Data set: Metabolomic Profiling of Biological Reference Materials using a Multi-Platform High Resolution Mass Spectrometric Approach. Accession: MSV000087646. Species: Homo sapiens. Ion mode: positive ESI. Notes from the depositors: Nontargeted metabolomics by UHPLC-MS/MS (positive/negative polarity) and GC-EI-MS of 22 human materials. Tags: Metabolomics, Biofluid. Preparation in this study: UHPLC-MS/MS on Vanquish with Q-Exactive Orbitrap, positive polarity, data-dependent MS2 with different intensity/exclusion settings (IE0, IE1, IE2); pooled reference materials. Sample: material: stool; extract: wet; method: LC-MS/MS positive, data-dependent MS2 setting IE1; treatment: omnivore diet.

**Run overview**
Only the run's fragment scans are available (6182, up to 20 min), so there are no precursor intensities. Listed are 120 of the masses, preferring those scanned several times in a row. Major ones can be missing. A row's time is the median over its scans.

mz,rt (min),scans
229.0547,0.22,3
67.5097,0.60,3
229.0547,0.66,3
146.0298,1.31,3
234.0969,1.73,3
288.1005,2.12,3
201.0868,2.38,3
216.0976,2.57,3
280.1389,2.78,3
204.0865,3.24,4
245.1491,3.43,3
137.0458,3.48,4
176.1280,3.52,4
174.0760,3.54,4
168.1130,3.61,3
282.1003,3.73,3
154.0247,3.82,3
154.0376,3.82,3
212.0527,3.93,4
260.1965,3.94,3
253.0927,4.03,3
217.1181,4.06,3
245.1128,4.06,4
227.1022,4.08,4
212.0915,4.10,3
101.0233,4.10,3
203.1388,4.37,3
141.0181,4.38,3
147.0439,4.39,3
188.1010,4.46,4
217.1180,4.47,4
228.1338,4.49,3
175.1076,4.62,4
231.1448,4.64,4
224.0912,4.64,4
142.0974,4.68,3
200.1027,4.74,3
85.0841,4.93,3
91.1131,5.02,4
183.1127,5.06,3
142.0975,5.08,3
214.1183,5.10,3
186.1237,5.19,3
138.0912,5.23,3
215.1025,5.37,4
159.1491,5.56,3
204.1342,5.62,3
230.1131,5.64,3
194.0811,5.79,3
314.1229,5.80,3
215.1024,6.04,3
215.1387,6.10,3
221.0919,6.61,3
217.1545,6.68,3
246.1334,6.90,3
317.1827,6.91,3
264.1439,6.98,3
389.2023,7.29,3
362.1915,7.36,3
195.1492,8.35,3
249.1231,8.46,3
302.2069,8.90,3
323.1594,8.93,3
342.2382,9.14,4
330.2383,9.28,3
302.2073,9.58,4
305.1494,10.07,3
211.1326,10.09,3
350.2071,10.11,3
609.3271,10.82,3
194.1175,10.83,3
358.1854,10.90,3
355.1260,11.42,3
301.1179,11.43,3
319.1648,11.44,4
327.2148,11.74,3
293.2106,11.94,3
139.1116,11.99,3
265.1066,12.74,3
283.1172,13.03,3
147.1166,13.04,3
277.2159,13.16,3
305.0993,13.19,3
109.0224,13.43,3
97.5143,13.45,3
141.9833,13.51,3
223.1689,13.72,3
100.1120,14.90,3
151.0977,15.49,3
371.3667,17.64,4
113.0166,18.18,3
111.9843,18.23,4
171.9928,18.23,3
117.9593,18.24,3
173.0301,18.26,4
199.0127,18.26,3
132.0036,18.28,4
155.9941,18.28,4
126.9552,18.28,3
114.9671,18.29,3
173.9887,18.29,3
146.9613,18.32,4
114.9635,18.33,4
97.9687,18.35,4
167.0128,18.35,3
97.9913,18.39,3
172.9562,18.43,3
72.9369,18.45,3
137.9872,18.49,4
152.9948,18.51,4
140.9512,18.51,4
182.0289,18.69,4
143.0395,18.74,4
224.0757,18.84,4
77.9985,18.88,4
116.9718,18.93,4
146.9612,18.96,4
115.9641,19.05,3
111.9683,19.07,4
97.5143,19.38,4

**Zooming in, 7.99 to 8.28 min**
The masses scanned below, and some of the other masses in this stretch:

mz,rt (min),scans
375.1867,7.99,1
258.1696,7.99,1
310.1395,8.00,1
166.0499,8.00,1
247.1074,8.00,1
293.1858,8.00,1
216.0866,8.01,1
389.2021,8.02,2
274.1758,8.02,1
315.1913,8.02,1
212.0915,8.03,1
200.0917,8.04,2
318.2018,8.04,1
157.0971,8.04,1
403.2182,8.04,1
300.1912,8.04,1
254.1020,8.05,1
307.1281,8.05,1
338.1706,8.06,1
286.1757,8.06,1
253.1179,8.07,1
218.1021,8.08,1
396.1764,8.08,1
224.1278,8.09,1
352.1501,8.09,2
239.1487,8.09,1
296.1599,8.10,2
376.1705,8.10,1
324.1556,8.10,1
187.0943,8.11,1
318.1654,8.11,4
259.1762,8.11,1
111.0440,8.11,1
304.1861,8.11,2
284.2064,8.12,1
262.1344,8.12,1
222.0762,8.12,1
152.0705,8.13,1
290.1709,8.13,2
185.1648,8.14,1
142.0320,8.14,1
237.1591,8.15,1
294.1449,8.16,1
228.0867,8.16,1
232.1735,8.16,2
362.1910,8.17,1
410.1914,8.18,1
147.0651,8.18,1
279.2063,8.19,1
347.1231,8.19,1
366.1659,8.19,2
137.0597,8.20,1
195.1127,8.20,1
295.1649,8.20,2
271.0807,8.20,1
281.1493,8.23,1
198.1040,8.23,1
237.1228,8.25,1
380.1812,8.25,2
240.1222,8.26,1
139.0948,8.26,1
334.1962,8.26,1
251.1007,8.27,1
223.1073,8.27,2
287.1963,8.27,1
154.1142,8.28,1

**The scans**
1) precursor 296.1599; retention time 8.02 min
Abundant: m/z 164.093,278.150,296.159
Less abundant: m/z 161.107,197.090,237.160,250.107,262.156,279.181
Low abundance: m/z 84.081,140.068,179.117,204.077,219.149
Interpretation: The ion is C14H22N3O4+. This ion alone may not settle the call. Confidence 0.96.
Assigned peaks:
  296.159 C14H22N3O4+ (precursor)
  278.150 C14H20N3O3+ (loss of H2O)
  250.107 C13H16NO4+ (loss of CH6N2)
  237.160 C13H21N2O2+ (loss of CHNO2)
  161.107 C10H13N2+ (loss of C4H9NO4)
  84.081 C5H10N+

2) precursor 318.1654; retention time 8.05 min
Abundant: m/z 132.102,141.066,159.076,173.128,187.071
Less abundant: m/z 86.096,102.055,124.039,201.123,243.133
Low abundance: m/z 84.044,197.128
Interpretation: C13H24N3O6+; most likely C13H23N3O6 as [M+H]+. No structure assigned. Confidence 0.98.
Assigned peaks:
  243.133 C11H19N2O4+ (loss of C2H5NO2)
  201.123 C9H17N2O3+ (loss of C4H7NO3)
  187.071 C7H11N2O4+ (loss of C6H13NO2)
  173.128 C8H17N2O2+ (loss of C5H7NO4)
  159.076 C6H11N2O3+ (loss of C7H13NO3)
  141.066 C6H9N2O2+ (loss of C7H15NO4)
  132.102 C6H14NO2+ (loss of C7H10N2O4)
  124.039 C6H6NO2+ (loss of C7H18N2O4)
  102.055 C4H8NO2+
  86.096 C5H12N+
  84.044 C4H6NO+

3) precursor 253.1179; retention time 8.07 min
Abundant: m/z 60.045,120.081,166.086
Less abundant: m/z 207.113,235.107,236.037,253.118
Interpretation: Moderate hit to Ser-phe, NC(CO)C(=O)NC(Cc1ccccc1)C(=O)O; C12H16N2O4 as [M+H]+. The formula is firmer than the structure. Belongs to Carboxylic acids and derivatives.
Assigned peaks:
  253.118 C12H17N2O4+ (precursor)
  235.107 C12H15N2O3+ (loss of H2O)
  207.113 C11H15N2O2+ (loss of CH2O2)
  166.086 C9H12NO2+ (loss of C3H5NO2)
  120.081 C8H10N+ (loss of C4H7NO4)
  60.045 C2H6NO+ (loss of C10H11NO3)

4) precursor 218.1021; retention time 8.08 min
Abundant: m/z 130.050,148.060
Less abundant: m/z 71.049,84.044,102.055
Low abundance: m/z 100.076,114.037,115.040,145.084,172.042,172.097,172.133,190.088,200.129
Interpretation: C9H16NO5+; most likely C9H15NO5 as [M+H]+. No structure assigned. Confidence 0.98. Likely class: Carboxylic acids and derivatives.
Assigned peaks:
  148.060 C5H10NO4+ (loss of C4H6O)
  130.050 C5H8NO3+ (loss of C4H8O2)
  102.055 C4H8NO2+ (loss of C5H8O3)
  84.044 C4H6NO+ (loss of C5H10O4)
  71.049 C4H7O+ (loss of C5H9NO4)
Ranked candidates for C9H15NO5 [M+H]+:
  2-(butanoylamino)pentanedioic acid, CCCC(=O)NC(CCC(=O)O)C(=O)O, p=43%
  not listed, p=57%

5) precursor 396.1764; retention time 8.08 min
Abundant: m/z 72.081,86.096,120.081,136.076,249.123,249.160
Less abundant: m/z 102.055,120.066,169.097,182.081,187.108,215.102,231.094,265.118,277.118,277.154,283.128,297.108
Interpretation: C18H26N3O7+; most likely C18H25N3O7 as [M+H]+. No structure assigned. Confidence 0.96. Likely class: Polypeptides.
Assigned peaks:
  297.108 C13H17N2O6+ (loss of C5H9NO)
  283.128 C13H19N2O5+ (loss of C5H7NO2)
  277.154 C15H21N2O3+ (loss of C3H5NO4)
  277.118 C14H17N2O4+ (loss of C4H9NO3)
  265.118 C13H17N2O4+ (loss of C5H9NO3)
  249.160 C14H21N2O2+ (loss of C4H5NO5)
  249.123 C13H17N2O3+ (loss of C5H9NO4)
  215.102 C9H15N2O4+ (loss of C9H11NO3)
  187.108 C8H15N2O3+
  182.081 C9H12NO3+
  169.097 C8H13N2O2+
  136.076 C8H10NO+
  120.081 C8H10N+
  120.066 C4H10NO3+
  102.055 C4H8NO2+
  86.096 C5H12N+
  72.081 C4H10N+
Ranked candidates for C18H25N3O7 [M+H]+:
  Val-Asp-Tyr, CC(C)C(N)C(=O)NC(CC(=O)O)C(=O)NC(Cc1ccc(O)cc1)C(=O)O, p=49%
  not listed, p=51%

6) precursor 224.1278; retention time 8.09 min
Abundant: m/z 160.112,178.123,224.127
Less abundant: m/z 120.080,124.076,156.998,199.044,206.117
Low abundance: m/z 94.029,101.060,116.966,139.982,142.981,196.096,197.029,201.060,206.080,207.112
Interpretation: The ion is C12H18NO3+. Confidence 1.00. Likely class: Carboxylic acids and derivatives.
Assigned peaks:
  224.127 C12H18NO3+ (precursor)
  206.117 C12H16NO2+ (loss of H2O)
  196.096 C10H14NO3+ (loss of C2H4)
  178.123 C11H16NO+ (loss of CH2O2)
  160.112 C11H14N+ (loss of CH2O2 + H2O)
  124.076 C7H10NO+ (loss of C5H8O2)
  120.080 C8H10N+ (loss of C4H8O3)
  101.060 C5H9O2+ (loss of C7H9NO)
  94.029 C5H4NO+ (loss of C7H14O2)

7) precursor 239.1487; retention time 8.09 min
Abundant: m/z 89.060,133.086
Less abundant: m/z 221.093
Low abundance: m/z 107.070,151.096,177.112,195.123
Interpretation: The ion is C10H23O6+. Confidence 1.00. Likely class: Organooxygen compounds. May be an in-source fragment.
Assigned peaks:
  177.112 C8H17O4+ (loss of C2H6O2)
  133.086 C6H13O3+ (loss of C4H10O3)
  89.060 C4H9O2+ (loss of C6H14O4)

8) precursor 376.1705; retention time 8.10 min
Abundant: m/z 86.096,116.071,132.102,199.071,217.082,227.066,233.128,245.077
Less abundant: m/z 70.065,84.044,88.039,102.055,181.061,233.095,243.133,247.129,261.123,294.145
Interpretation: C15H26N3O8+; most likely C15H25N3O8 as [M+H]+. No structure assigned. Confidence 0.91. Likely class: Polypeptides.
Assigned peaks:
  294.145 C14H20N3O4+
  261.123 C14H17N2O3+
  247.129 C10H19N2O5+ (loss of C5H7NO3)
  245.077 C9H13N2O6+ (loss of C6H13NO2)
  243.133 C11H19N2O4+ (loss of C4H7NO4)
  233.128 C13H17N2O2+
  227.066 C9H11N2O5+ (loss of C6H15NO3)
  217.082 C8H13N2O5+ (loss of C7H13NO3)
  199.071 C8H11N2O4+ (loss of C7H15NO4)
  181.061 C8H9N2O3+ (loss of C7H17NO5)
  132.102 C6H14NO2+
  116.071 C5H10NO2+
  102.055 C4H8NO2+
  88.039 C3H6NO2+
  86.096 C5H12N+
  84.044 C4H6NO+
  70.065 C4H8N+

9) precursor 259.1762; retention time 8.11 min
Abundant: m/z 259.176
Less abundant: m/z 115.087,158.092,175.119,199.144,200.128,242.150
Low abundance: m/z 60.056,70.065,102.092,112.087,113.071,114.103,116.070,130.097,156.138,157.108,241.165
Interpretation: Putatively Arg-C5:0 (C11H22N4O3, [M+H]+): CCCCC(=O)NC(CCCNC(=N)N)C(=O)O.
Assigned peaks:
  259.176 C11H23N4O3+ (precursor)
  242.150 C11H20N3O3+ (loss of NH3)
  241.165 C11H21N4O2+ (loss of H2O)
  200.128 C10H18NO3+ (loss of CH5N3)
  199.144 C10H19N2O2+ (loss of CH4N2O)
  175.119 C6H15N4O2+ (loss of C5H8O)
  158.092 C6H12N3O2+ (loss of C5H11NO)
  157.108 C6H13N4O+ (loss of C5H10O2)
  156.138 C9H18NO+ (loss of C2H5N3O2)
  130.097 C5H12N3O+ (loss of C6H11NO2)
  116.070 C5H10NO2+ (loss of C6H13N3O)
  115.087 C5H11N2O+ (loss of C6H12N2O2)
  114.103 C5H12N3+ (loss of C6H11NO3)
  113.071 C5H9N2O+ (loss of C6H14N2O2)
  112.087 C5H10N3+ (loss of C6H13NO3)
  102.092 C5H12NO+ (loss of C6H11N3O2)
  70.065 C4H8N+ (loss of C7H15N3O3)

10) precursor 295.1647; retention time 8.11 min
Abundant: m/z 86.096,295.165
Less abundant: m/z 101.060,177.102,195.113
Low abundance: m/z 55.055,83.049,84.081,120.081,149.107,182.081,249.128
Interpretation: C15H23N2O4+; most likely C15H22N2O4 as [M+H]+. No structure assigned. Confidence 0.72.
Assigned peaks:
  295.165 C15H23N2O4+ (precursor)
  195.113 C10H15N2O2+ (loss of C5H8O2)
  182.081 C9H12NO3+ (loss of C6H11NO)
  177.102 C10H13N2O+ (loss of C5H10O3)
  149.107 C9H13N2+ (loss of C6H10O4)
  120.081 C8H10N+ (loss of C7H13NO4)
  101.060 C5H9O2+ (loss of C10H14N2O2)
  86.096 C5H12N+
  83.049 C5H7O+
  55.055 C4H7+

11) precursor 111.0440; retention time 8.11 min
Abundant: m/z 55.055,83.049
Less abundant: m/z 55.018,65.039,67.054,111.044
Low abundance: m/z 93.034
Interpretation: C6H7O2+; most likely C6H6O2 as [M+H]+. No structure assigned. Confidence 0.92.
Assigned peaks:
  111.044 C6H7O2+ (precursor)
  93.034 C6H5O+ (loss of H2O)
  83.049 C5H7O+ (loss of CO)
  67.054 C5H7+ (loss of CO2)
  65.039 C5H5+ (loss of CH2O2)
  55.055 C4H7+ (loss of C2O2)
  55.018 C3H3O+ (loss of C3H4O)
Ranked candidates for C6H6O2 [M+H]+:
  2-Furanacetaldehyde, O=CCc1ccco1, p=11%
  Hydroquinone, Oc1ccc(O)cc1, p=5%
  Resorcinol, Oc1cccc(O)c1, p=4%
  2-(furan-3-yl)acetaldehyde, O=CCc1ccoc1, p=3%
  not listed, p=77%

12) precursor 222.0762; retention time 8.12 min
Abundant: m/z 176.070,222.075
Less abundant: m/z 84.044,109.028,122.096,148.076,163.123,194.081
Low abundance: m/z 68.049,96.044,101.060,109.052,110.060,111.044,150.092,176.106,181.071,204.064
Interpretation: The ion is C11H12NO4+. Confidence 1.00.
Assigned peaks:
  222.075 C11H12NO4+ (precursor)
  194.081 C10H12NO3+ (loss of CO)
  176.070 C10H10NO2+ (loss of CH2O2)
  150.092 C9H12NO+ (loss of C2O3)
  148.076 C9H10NO+ (loss of C2H2O3)
  122.096 C8H12N+ (loss of C3O4)
  111.044 C6H7O2+ (loss of C5H5NO2)
  110.060 C6H8NO+ (loss of C5H4O3)
  109.028 C6H5O2+ (loss of C5H7NO2)
  101.060 C5H9O2+ (loss of C6H3NO2)
  96.044 C5H6NO+ (loss of C6H6O3)
  84.044 C4H6NO+ (loss of C7H6O3)
  68.049 C4H6N+ (loss of C7H6O4)

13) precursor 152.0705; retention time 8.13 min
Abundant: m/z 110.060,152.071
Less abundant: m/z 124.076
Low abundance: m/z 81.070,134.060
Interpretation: The ion is C8H10NO2+. Confidence 1.00.
Assigned peaks:
  152.071 C8H10NO2+ (precursor)
  124.076 C7H10NO+ (loss of CO)
  110.060 C6H8NO+ (loss of C2H2O)
  81.070 C6H9+ (loss of C2HNO2)

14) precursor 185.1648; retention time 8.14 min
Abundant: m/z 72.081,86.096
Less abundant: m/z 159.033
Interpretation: The ion is C10H21N2O+. Confidence 1.00. Likely class: Carboxylic acids and derivatives.
Assigned peaks:
  86.096 C5H12N+ (loss of C5H9NO)
  72.081 C4H10N+ (loss of C6H11NO)

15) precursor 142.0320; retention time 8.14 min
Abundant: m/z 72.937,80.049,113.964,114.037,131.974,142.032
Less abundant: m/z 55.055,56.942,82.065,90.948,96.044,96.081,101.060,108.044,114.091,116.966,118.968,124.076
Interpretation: The ion is C6H8NOS+.

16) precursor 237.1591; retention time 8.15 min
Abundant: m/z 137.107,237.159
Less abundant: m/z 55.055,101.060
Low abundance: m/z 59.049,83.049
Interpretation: The ion is C13H21N2O2+. Confidence 0.98.
Assigned peaks:
  237.159 C13H21N2O2+ (precursor)
  137.107 C8H13N2+ (loss of C5H8O2)
  101.060 C5H9O2+ (loss of C8H12N2)
  83.049 C5H7O+ (loss of C8H14N2O)
  55.055 C4H7+ (loss of C9H14N2O2)

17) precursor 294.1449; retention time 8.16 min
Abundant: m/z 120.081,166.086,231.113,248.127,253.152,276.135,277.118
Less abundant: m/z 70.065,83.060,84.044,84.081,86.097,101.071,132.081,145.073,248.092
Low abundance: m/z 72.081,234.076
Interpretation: C14H20N3O4+; most likely C14H19N3O4 as [M+H]+. No structure assigned. Confidence 0.92. Likely class: Carboxylic acids and derivatives.
Assigned peaks:
  277.118 C14H17N2O4+ (loss of NH3)
  276.135 C14H18N3O3+ (loss of H2O)
  248.092 C13H14NO4+ (loss of CH6N2)
  234.076 C12H12NO4+ (loss of C2H8N2)
  231.113 C13H15N2O2+ (loss of CH5NO2)
  166.086 C9H12NO2+ (loss of C5H8N2O2)
  132.081 C9H10N+ (loss of C5H10N2O4)
  120.081 C8H10N+ (loss of C6H10N2O4)
  101.071 C4H9N2O+ (loss of C10H11NO3)
  86.097 C5H12N+
  84.081 C5H10N+
  84.044 C4H6NO+
  83.060 C4H7N2+
  72.081 C4H10N+
  70.065 C4H8N+
Ranked candidates for C14H19N3O4 [M+H]+:
  Gln-Phe, NC(=O)CCC(N)C(=O)NC(Cc1ccccc1)C(=O)O, p=49%
  not listed, p=51%

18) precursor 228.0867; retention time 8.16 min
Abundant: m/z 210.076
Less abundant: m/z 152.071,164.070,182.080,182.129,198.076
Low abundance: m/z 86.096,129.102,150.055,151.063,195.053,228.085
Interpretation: C10H14NO5+; most likely C10H13NO5 as [M+H]+. No structure assigned. Confidence 0.97. Likely class: Carboxylic acids and derivatives.
Assigned peaks:
  228.085 C10H14NO5+ (precursor)
  210.076 C10H12NO4+ (loss of H2O)
  198.076 C9H12NO4+ (loss of CH2O)
  182.080 C9H12NO3+ (loss of CH2O2)
  164.070 C9H10NO2+ (loss of CH2O2 + H2O)
  152.071 C8H10NO2+ (loss of C2H4O3)

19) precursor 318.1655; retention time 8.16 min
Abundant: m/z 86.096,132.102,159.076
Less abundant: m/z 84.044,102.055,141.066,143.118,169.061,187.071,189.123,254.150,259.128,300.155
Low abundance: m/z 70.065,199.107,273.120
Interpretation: C13H24N3O6+; most likely C13H23N3O6 as [M+H]+. No structure assigned. Confidence 0.98. Likely class: Carboxylic acids and derivatives.
Assigned peaks:
  300.155 C13H22N3O5+ (loss of H2O)
  259.128 C11H19N2O5+ (loss of C2H5NO)
  254.150 C12H20N3O3+ (loss of CH2O2 + H2O)
  189.123 C8H17N2O3+ (loss of C5H7NO3)
  187.071 C7H11N2O4+ (loss of C6H13NO2)
  169.061 C7H9N2O3+ (loss of C6H15NO3)
  159.076 C6H11N2O3+ (loss of C7H13NO3)
  143.118 C7H15N2O+ (loss of C6H9NO5)
  141.066 C6H9N2O2+ (loss of C7H15NO4)
  132.102 C6H14NO2+ (loss of C7H10N2O4)
  102.055 C4H8NO2+
  86.096 C5H12N+
  84.044 C4H6NO+
Ranked candidates for C13H23N3O6 [M+H]+:
  Glu-Gly-Leu, CC(C)CC(NC(=O)CNC(=O)C(N)CCC(=O)O)C(=O)O, p=16%
  Glu-Gly-Ile, CCC(C)C(NC(=O)CNC(=O)C(N)CCC(=O)O)C(=O)O, p=8%
  not listed, p=76%

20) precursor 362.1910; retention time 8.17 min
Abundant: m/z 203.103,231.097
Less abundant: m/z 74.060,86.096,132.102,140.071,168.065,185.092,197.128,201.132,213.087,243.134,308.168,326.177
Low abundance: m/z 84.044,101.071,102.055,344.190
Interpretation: C15H28N3O7+; most likely C15H27N3O7 as [M+H]+. No structure assigned. Confidence 0.96.
Assigned peaks:
  243.134 C11H19N2O4+ (loss of C4H9NO3)
  231.097 C9H15N2O5+ (loss of C6H13NO2)
  213.087 C9H13N2O4+ (loss of C6H15NO3)
  203.103 C8H15N2O4+ (loss of C7H13NO3)
  197.128 C10H17N2O2+ (loss of C5H11NO5)
  185.092 C8H13N2O3+ (loss of C7H15NO4)
  168.065 C8H10NO3+ (loss of C7H18N2O4)
  140.071 C7H10NO2+
  132.102 C6H14NO2+
  102.055 C4H8NO2+
  101.071 C4H9N2O+
  86.096 C5H12N+
  84.044 C4H6NO+
  74.060 C3H8NO+

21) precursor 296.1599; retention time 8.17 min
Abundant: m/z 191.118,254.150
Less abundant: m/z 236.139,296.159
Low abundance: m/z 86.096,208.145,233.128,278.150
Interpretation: Ion formula probably C14H22N3O4+. Confidence 0.80.
Assigned peaks:
  296.159 C14H22N3O4+ (precursor)
  254.150 C12H20N3O3+ (loss of C2H2O)
  236.139 C12H18N3O2+ (loss of C2H4O2)
  191.118 C11H15N2O+ (loss of C3H7NO3)
  86.096 C5H12N+

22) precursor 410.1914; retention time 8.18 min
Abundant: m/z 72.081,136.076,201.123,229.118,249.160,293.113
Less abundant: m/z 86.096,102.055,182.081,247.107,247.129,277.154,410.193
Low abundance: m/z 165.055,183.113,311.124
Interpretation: C19H28N3O7+; most likely C19H27N3O7 as [M+H]+. No structure assigned. Confidence 0.95. Likely class: Polypeptides.
Assigned peaks:
  410.193 C19H28N3O7+ (precursor)
  293.113 C14H17N2O5+ (loss of C5H11NO2)
  277.154 C15H21N2O3+ (loss of C4H7NO4)
  249.160 C14H21N2O2+ (loss of C5H7NO5)
  247.129 C10H19N2O5+ (loss of C9H9NO2)
  247.107 C13H15N2O3+ (loss of C6H13NO4)
  229.118 C10H17N2O4+ (loss of C9H11NO3)
  201.123 C9H17N2O3+
  182.081 C9H12NO3+
  165.055 C9H9O3+
  136.076 C8H10NO+
  102.055 C4H8NO2+
  86.096 C5H12N+
  72.081 C4H10N+
Ranked candidates for C19H27N3O7 [M+H]+:
  Val-Glu-Tyr, CC(C)C(N)C(=O)NC(CCC(=O)O)C(=O)NC(Cc1ccc(O)cc1)C(=O)O, p=48%
  Glu-Val-Tyr, CC(C)C(NC(=O)C(N)CCC(=O)O)C(=O)NC(Cc1ccc(O)cc1)C(=O)O, p=8%
  not listed, p=44%

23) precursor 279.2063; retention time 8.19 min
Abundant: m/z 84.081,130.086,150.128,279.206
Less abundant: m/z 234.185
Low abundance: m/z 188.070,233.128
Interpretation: The ion is C16H27N2O2+. Confidence 0.99. Likely class: Carboxylic acids and derivatives.
Assigned peaks:
  279.206 C16H27N2O2+ (precursor)
  234.185 C15H24NO+ (loss of CH3NO)
  150.128 C10H16N+ (loss of C6H11NO2)
  130.086 C6H12NO2+ (loss of C10H15N)
  84.081 C5H10N+ (loss of C11H17NO2)

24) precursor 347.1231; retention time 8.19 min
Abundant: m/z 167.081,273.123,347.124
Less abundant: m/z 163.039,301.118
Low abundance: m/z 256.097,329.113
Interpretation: C17H19N2O6+; most likely C17H18N2O6 as [M+H]+. No structure assigned. Confidence 0.95.
Assigned peaks:
  347.124 C17H19N2O6+ (precursor)
  329.113 C17H17N2O5+ (loss of H2O)
  301.118 C16H17N2O4+ (loss of CH2O2)
  273.123 C15H17N2O3+ (loss of C2H2O3)
  256.097 C15H14NO3+ (loss of C2H5NO3)
  167.081 C8H11N2O2+ (loss of C9H8O4)
  163.039 C9H7O3+ (loss of C8H12N2O3)

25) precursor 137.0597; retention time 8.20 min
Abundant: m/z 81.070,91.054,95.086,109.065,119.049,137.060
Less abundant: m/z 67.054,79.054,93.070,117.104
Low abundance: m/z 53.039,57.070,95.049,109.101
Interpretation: The ion is C8H9O2+. Confidence 1.00.
Assigned peaks:
  137.060 C8H9O2+ (precursor)
  119.049 C8H7O+ (loss of H2O)
  109.065 C7H9O+ (loss of CO)
  93.070 C7H9+ (loss of CO2)
  91.054 C7H7+ (loss of CH2O2)
  81.070 C6H9+ (loss of C2O2)
  79.054 C6H7+ (loss of C2H2O2)
  67.054 C5H7+ (loss of C3H2O2)
Ranked candidates for C8H8O2 [M+H]+:
  3-ethylcyclohexa-3,5-diene-1,2-dione, CCC1=CC=CC(=O)C1=O, p=10%
  4-ethylcyclohexa-3,5-diene-1,2-dione, CCC1=CC(=O)C(=O)C=C1, p=6%
  CC(O)=C1C=CC=CC1=O, p=4%
  2-hydroxy-3-methylcyclohepta-2,4,6-trien-1-one, Cc1ccccc(=O)c1O, p=4%
  not listed, p=76%

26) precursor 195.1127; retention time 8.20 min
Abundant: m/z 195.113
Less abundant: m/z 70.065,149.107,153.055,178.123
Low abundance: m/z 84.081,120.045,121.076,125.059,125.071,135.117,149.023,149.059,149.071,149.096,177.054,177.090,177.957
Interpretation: C10H15N2O2+; most likely C10H14N2O2 as [M+H]+. No structure assigned.

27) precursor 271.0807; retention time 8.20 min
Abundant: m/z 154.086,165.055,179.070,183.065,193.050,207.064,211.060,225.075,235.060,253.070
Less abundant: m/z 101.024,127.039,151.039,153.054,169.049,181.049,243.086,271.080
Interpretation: C12H15O7+ fits the precursor's mass; [M+H]+ of C12H14O7. Structure not assigned.
Assigned peaks:
  271.080 C12H15O7+ (precursor)
  253.070 C12H13O6+ (loss of H2O)
  243.086 C11H15O6+ (loss of CO)
  235.060 C12H11O5+ (loss of 2 H2O)
  225.075 C11H13O5+ (loss of CH2O2)
  211.060 C10H11O5+ (loss of C2H4O2)
  207.064 C11H11O4+ (loss of CH2O2 + H2O)
  193.050 C10H9O4+ (loss of C2H6O3)
  183.065 C9H11O4+ (loss of C3H4O3)
  181.049 C9H9O4+ (loss of C3H6O3)
  179.070 C10H11O3+ (loss of C2H4O4)
  169.049 C8H9O4+ (loss of C4H6O3)
  165.055 C9H9O3+ (loss of C3H6O4)
  153.054 C8H9O3+ (loss of C4H6O4)
  151.039 C8H7O3+ (loss of C4H8O4)
  127.039 C6H7O3+ (loss of C6H8O4)
  101.024 C4H5O3+ (loss of C8H10O4)

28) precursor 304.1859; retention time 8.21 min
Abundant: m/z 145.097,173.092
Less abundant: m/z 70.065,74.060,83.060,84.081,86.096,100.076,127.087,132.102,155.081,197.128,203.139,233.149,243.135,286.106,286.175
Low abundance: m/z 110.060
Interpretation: C13H26N3O5+; most likely C13H25N3O5 as [M+H]+. No structure assigned. Confidence 0.99. Likely class: Polypeptides.
Assigned peaks:
  286.175 C13H24N3O4+ (loss of H2O)
  243.135 C11H19N2O4+ (loss of C2H7NO)
  233.149 C10H21N2O4+ (loss of C3H5NO)
  203.139 C9H19N2O3+ (loss of C4H7NO2)
  197.128 C10H17N2O2+ (loss of C3H9NO3)
  173.092 C7H13N2O3+ (loss of C6H13NO2)
  155.081 C7H11N2O2+ (loss of C6H15NO3)
  145.097 C6H13N2O2+ (loss of C7H13NO3)
  132.102 C6H14NO2+ (loss of C7H12N2O3)
  127.087 C6H11N2O+ (loss of C7H15NO4)
  110.060 C6H8NO+ (loss of C7H18N2O4)
  100.076 C5H10NO+
  86.096 C5H12N+
  84.081 C5H10N+
  83.060 C4H7N2+
  74.060 C3H8NO+
  70.065 C4H8N+
Ranked candidates for C13H25N3O5 [M+H]+:
  Ala-Thr-Leu, CC(C)CC(NC(=O)C(NC(=O)C(C)N)C(C)O)C(=O)O, p=11%
  Thr-Ala-Leu, CC(C)CC(NC(=O)C(C)NC(=O)C(N)C(C)O)C(=O)O, p=6%
  Ala-Thr-Ile, CCC(C)C(NC(=O)C(NC(=O)C(C)N)C(C)O)C(=O)O, p=4%
  not listed, p=79%

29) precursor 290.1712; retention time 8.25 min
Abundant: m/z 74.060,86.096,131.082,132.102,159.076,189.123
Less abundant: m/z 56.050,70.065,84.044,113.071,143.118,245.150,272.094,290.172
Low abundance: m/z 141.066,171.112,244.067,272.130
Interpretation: C12H24N3O5+; most likely C12H23N3O5 as [M+H]+. No structure assigned. Confidence 0.98. Likely class: Carboxylic acids and derivatives.
Assigned peaks:
  290.172 C12H24N3O5+ (precursor)
  245.150 C11H21N2O4+ (loss of CH3NO)
  189.123 C8H17N2O3+ (loss of C4H7NO2)
  171.112 C8H15N2O2+ (loss of C4H9NO3)
  159.076 C6H11N2O3+ (loss of C6H13NO2)
  143.118 C7H15N2O+ (loss of C5H9NO4)
  141.066 C6H9N2O2+ (loss of C6H15NO3)
  132.102 C6H14NO2+ (loss of C6H10N2O3)
  131.082 C5H11N2O2+ (loss of C7H13NO3)
  113.071 C5H9N2O+ (loss of C7H15NO4)
  86.096 C5H12N+
  84.044 C4H6NO+
  74.060 C3H8NO+
  70.065 C4H8N+
  56.050 C3H6N+
Ranked candidates for C12H23N3O5 [M+H]+:
  Thr-Gly-Leu, CC(C)CC(NC(=O)CNC(=O)C(N)C(C)O)C(=O)O, p=29%
  Thr-Gly-Ile, CCC(C)C(NC(=O)CNC(=O)C(N)C(C)O)C(=O)O, p=13%
  not listed, p=58%

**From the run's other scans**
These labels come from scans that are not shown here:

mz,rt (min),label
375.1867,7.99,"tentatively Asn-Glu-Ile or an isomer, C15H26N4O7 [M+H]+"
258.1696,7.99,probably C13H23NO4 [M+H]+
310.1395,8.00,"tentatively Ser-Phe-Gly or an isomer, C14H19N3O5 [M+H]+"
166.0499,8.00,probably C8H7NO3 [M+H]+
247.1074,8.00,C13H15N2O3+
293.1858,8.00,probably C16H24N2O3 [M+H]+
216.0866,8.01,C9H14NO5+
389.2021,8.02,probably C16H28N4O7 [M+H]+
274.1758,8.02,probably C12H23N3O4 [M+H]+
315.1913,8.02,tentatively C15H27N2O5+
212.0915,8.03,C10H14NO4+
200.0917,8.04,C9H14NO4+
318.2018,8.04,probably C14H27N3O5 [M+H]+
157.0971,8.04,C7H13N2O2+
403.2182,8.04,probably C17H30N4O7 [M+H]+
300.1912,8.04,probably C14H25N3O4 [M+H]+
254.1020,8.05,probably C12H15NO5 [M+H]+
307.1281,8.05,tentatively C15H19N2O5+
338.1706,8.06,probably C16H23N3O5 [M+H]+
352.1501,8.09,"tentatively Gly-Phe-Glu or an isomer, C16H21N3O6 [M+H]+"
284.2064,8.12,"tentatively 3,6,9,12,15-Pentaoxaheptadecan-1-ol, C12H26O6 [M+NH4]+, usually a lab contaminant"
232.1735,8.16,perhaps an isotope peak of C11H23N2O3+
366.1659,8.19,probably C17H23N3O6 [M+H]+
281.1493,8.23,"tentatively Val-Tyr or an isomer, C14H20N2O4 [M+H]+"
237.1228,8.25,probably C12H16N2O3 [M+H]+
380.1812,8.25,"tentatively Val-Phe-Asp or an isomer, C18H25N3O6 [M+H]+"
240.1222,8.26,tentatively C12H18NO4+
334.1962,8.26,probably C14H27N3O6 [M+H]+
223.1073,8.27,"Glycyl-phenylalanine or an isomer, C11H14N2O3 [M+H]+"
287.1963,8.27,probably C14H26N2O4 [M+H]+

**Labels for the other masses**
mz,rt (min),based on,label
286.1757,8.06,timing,probably [M+H-H2O]+ of the molecule that gives 304.1861 (C13H25N3O5)
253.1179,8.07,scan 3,"tentatively Ser-phe or an isomer, C12H16N2O4 [M+H]+"
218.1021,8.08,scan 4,probably C9H15NO5 [M+H]+
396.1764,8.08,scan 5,probably C18H25N3O7 [M+H]+
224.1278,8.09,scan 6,C12H18NO3+
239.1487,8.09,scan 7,C10H23O6+
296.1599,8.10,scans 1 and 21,probably C14H22N3O4+
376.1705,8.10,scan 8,probably C15H25N3O8 [M+H]+
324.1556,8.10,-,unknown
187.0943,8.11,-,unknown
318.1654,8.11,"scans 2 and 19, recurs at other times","probably C13H23N3O6 [M+H]+ (perhaps background, or a peak's tail)"
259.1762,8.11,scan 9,"putatively Arg-C5:0, C11H22N4O3 [M+H]+"
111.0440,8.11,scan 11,probably C6H6O2 [M+H]+
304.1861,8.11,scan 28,probably C13H25N3O5 [M+H]+
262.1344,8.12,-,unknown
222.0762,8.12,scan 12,C11H12NO4+
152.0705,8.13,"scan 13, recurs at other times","C8H10NO2+ (perhaps background, or a peak's tail)"
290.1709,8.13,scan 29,probably C12H23N3O5 [M+H]+
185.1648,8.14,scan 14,C10H21N2O+
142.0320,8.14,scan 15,probably C6H8NOS+
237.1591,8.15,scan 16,C13H21N2O2+
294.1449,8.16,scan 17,probably C14H19N3O4 [M+H]+
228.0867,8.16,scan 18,probably C10H13NO5 [M+H]+
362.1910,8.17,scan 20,probably C15H27N3O7 [M+H]+
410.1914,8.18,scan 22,probably C19H27N3O7 [M+H]+
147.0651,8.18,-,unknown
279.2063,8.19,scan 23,C16H27N2O2+
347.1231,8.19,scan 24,probably C17H18N2O6 [M+H]+
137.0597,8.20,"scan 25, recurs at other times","C8H9O2+ (perhaps background, or a peak's tail)"
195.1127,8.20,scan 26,probably C10H14N2O2 [M+H]+
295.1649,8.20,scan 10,probably C15H22N2O4 [M+H]+
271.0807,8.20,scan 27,probably C12H14O7 [M+H]+
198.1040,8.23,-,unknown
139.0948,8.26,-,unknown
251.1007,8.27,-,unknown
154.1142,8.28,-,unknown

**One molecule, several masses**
- At 8.11 min, 2 masses probably come from one molecule, C13H25N3O5: 304.1861 [M+H]+ and 286.1757 [M+H-H2O]+.